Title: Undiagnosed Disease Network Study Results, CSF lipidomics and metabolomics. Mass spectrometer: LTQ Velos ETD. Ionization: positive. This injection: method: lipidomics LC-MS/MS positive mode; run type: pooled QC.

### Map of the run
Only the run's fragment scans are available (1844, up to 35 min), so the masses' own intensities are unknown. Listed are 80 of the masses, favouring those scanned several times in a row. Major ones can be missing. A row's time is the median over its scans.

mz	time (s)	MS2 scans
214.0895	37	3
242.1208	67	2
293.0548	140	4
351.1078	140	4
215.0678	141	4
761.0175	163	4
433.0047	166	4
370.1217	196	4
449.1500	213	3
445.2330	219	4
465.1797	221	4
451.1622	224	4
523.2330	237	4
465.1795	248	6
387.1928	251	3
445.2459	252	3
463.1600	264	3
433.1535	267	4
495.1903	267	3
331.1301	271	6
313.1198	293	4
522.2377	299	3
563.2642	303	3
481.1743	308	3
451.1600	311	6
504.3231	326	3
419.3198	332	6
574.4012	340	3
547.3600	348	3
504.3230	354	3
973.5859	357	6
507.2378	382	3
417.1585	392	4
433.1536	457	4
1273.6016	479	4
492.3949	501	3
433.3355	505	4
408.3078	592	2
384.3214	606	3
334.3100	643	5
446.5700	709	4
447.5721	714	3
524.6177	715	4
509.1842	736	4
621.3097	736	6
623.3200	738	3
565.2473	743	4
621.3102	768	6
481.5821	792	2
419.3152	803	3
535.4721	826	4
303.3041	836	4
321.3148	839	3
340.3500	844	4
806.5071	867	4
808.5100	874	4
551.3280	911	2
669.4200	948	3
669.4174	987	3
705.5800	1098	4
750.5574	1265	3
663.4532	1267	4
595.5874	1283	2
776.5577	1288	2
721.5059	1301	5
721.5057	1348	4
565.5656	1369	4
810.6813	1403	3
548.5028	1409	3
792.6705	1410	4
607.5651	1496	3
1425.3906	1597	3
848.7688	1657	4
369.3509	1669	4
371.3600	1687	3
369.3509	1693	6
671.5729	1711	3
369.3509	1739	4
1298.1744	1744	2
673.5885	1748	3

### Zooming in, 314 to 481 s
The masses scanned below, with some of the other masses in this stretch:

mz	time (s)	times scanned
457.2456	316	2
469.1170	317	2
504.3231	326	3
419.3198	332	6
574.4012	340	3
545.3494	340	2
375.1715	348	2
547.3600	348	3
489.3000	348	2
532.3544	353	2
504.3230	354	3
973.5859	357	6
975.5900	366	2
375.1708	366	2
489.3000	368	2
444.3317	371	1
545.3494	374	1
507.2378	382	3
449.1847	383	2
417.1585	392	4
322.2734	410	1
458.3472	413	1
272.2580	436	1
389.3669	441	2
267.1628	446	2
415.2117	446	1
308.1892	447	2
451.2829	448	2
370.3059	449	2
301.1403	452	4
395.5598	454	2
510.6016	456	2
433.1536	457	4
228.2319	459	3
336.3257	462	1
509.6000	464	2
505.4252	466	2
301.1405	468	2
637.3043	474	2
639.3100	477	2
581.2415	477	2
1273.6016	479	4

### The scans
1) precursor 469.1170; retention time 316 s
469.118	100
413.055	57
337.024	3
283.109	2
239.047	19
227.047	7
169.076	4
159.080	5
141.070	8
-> Mass differences fit C4H8 to 413.055. Small ions: 169.076 C11H9N2+, 141.070 C11H9+.

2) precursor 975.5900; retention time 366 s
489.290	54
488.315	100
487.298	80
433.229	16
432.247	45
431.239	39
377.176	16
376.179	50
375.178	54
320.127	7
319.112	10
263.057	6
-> Best ion formula, uncertain: C58H87O8P2+. The selected precursor is its M+2 isotope peak.

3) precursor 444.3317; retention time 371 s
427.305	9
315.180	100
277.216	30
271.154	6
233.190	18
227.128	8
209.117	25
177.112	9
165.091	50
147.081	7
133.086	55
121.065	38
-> [M+NH4]+ of C24H42O6, probably CC(C)(C)CC(C)(C)c1ccc(OCCOCCOCCOCCOCCO)cc1. Class: Benzene and substituted derivatives.
Peak formulas, by exact mass: 427.305 C24H43O6+ (loss of NH3); 315.180 C16H27O6+ (*c1ccc(OCCOCCOCCOCCOCCO)cc1); 271.154 C14H23O5+; 233.190 C16H25O+ (*CCOc1ccc(C(C)(C)CC(C)(C)C)cc1); 227.128 C12H19O4+; 209.117 C12H17O3+; 165.091 C10H13O2+; 147.081 C10H11O+; 121.065 C8H9O+
Possible structures for C24H42O6 [M+NH4]+ (probability): CC(C)(C)CC(C)(C)c1ccc(OCCOCCOCCOCCOCCO)cc1 (71%); CCCCCC(C)(C)c1ccc(OCCOCCOCCOCCOCCO)cc1 (4%); other (25%)

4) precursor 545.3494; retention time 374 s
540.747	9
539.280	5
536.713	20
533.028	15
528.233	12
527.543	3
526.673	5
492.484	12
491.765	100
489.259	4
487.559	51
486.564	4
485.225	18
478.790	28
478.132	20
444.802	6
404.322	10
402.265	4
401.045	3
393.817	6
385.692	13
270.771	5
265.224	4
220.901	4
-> Best ion formula, uncertain: C31H50N2O4P+. This ion alone may not settle the call. Some main peaks are unassigned, so the spectrum may be mixed.

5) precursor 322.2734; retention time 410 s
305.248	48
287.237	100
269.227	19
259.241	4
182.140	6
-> C20H36NO2+; most likely C20H32O2 as [M+NH4]+. No structure assigned.
Peak formulas, by exact mass: 305.248 C20H33O2+ (loss of NH3); 287.237 C20H31O+ (loss of H2O + NH3); 269.227 C20H29+ (loss of 2 H2O + NH3)

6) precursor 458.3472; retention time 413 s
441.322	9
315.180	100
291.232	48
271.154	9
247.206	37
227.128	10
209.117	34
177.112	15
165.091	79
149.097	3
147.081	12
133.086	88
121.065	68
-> C25H48NO6+; most likely C25H44O6 as [M+NH4]+. No structure assigned. Class: Benzene and substituted derivatives.
Peak formulas, by exact mass: 441.322 C25H45O6+ (loss of NH3); 315.180 C16H27O6+; 271.154 C14H23O5+; 247.206 C17H27O+; 227.128 C12H19O4+; 209.117 C12H17O3+; 165.091 C10H13O2+; 147.081 C10H11O+; 121.065 C8H9O+
Possible structures for C25H44O6 [M+NH4]+ (probability): CCCCCCC(C)(C)c1ccc(OCCOCCOCCOCCOCCO)cc1 (43%); CCCCCCCCCc1ccc(OCCOCCOCCOCCOCCO)cc1 (11%); CCCCCC(C)(CC)c1ccc(OCCOCCOCCOCCOCCO)cc1 (4%); CCC(C)CCC(CC)c1ccc(OCCOCCOCCOCCOCCO)cc1 (4%); other (38%)

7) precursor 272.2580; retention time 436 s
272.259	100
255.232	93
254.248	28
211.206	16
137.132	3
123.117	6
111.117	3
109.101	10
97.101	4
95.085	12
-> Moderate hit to Myristoyl Ethanolamide, CCCCCCCCCCCCCC(=O)NCCO; C16H33NO2 as [M+H]+. The formula is firmer than the structure. Lipid shorthand: NAE 14:0. Chain isomers are possible. (Organic nitrogen compounds / Organonitrogen compounds).
Peak formulas, by exact mass: 272.259 precursor; 255.232 C16H31O2+ (loss of NH3); 254.248 C16H32NO+ (loss of H2O); 211.206 C14H27O+ (loss of C2H7NO); 123.117 C9H15+; 111.117 C8H15+; 109.101 C8H13+; 97.101 C7H13+; 95.085 C7H11+

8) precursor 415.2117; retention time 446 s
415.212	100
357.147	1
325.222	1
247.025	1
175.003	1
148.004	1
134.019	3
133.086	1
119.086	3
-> Small ions: 133.086 C6H13O3+, 119.086 C9H11+.

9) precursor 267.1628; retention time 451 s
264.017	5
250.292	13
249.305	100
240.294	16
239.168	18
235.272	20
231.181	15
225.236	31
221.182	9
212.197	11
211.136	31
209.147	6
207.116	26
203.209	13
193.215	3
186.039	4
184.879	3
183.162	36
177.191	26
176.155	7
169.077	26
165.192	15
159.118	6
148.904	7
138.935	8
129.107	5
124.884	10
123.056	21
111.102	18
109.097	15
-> Mass differences fit CO to 239.168.

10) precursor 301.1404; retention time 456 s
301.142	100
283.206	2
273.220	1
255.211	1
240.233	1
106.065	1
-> Composition C16H22NaO4+; not identified further. This ion alone may not settle the call.

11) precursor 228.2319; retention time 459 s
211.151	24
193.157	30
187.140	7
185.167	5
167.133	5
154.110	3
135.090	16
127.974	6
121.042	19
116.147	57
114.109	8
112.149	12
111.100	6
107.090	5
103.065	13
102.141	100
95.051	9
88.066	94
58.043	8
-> Best ion formula, uncertain: C14H30NO+. A better scan would help confirm this.

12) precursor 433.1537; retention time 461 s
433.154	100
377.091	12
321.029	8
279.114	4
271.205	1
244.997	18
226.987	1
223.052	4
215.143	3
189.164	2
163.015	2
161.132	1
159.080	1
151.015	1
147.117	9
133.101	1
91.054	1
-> Mass differences fit C4H8 to 377.091. Small ions: 161.132 C12H17+, 147.117 C11H15+. Formula candidates: C19H31O7P2+ 0.30.

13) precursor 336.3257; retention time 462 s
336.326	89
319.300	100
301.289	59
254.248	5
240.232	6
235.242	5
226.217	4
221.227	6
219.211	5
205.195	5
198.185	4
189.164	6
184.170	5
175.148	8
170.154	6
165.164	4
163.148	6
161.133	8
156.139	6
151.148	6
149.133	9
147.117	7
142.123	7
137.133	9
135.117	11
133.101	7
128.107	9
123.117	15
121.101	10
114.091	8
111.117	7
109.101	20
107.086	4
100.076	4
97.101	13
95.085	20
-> Composition C22H42NO+; not identified further.
Peak formulas, by exact mass: 336.326 precursor; 319.300 C22H39O+ (loss of NH3); 301.289 C22H37+ (loss of H2O + NH3); 254.248 C16H32NO+ (loss of C6H10); 240.232 C15H30NO+ (loss of C7H12); 235.242 C17H31+; 226.217 C14H28NO+; 221.227 C16H29+; 219.211 C16H27+; 205.195 C15H25+; 198.185 C12H24NO+; 184.170 C11H22NO+; 175.148 C13H19+; 170.154 C10H20NO+; 165.164 C12H21+; 163.148 C12H19+; 161.133 C12H17+; 156.139 C9H18NO+; 151.148 C11H19+; 149.133 C11H17+; 147.117 C11H15+; 142.123 C8H16NO+; 137.133 C10H17+; 135.117 C10H15+; 133.101 C10H13+; 128.107 C7H14NO+; 123.117 C9H15+; 121.101 C9H13+; 114.091 C6H12NO+; 111.117 C8H15+; 109.101 C8H13+; 107.086 C8H11+; 100.076 C5H10NO+; 97.101 C7H13+; 95.085 C7H11+

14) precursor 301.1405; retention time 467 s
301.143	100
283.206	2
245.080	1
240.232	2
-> Composition C16H22NaO4+; not identified further. This ion alone may not settle the call.

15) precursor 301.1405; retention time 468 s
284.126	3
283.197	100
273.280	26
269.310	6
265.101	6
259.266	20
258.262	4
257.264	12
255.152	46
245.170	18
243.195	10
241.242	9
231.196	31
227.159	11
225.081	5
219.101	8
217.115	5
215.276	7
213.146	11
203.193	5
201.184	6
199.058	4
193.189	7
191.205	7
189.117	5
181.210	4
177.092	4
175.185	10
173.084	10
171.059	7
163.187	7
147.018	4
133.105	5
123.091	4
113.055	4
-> Composition C16H22NaO4+; not identified further. This ion alone may not settle the call.

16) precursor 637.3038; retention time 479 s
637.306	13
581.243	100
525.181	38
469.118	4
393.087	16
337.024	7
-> Best ion formula, uncertain: C33H51O8P2+. This ion alone may not settle the call.
Peak formulas, by exact mass: 637.306 precursor; 581.243 C29H43O8P2+ (loss of C4H8); 525.181 C25H35O8P2+; 469.118 C21H27O8P2+; 393.087 C15H23O8P2+; 337.024 C11H15O8P2+

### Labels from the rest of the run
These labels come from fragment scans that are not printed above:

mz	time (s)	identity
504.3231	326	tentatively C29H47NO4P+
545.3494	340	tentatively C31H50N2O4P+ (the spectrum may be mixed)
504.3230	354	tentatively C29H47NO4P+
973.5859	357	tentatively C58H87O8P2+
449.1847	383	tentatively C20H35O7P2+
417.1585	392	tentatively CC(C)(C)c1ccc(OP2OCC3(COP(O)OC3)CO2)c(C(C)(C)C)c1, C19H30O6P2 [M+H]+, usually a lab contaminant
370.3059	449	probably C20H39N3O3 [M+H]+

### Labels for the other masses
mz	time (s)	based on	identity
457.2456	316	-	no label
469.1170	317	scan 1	no label
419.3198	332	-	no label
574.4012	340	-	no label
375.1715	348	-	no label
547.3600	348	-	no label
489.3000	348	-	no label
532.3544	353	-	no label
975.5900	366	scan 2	perhaps an isotope peak of C58H87O8P2+
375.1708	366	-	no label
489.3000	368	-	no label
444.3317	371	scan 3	likely CC(C)(C)CC(C)(C)c1ccc(OCCOCCOCCOCCOCCO)cc1, C24H42O6 [M+NH4]+, usually a lab contaminant
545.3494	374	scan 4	tentatively C31H50N2O4P+ (the spectrum may be mixed)
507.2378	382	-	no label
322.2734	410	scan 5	probably C20H32O2 [M+NH4]+
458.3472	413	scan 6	probably C25H44O6 [M+NH4]+, in a PEG-type series, so probably a contaminant
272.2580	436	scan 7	tentatively Myristoyl Ethanolamide or an isomer, C16H33NO2 [M+H]+
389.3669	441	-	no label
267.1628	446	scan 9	no label
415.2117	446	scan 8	no label
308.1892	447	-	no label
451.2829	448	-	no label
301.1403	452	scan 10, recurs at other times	probably C16H22NaO4+ (perhaps background, or a peak's tail)
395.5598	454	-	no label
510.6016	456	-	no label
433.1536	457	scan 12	no label
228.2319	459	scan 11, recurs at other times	tentatively C14H30NO+ (perhaps background, or a peak's tail)
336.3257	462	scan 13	C22H42NO+
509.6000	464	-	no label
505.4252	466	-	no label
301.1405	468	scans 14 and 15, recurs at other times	probably C16H22NaO4+ (perhaps background, or a peak's tail)
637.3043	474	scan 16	tentatively C33H51O8P2+
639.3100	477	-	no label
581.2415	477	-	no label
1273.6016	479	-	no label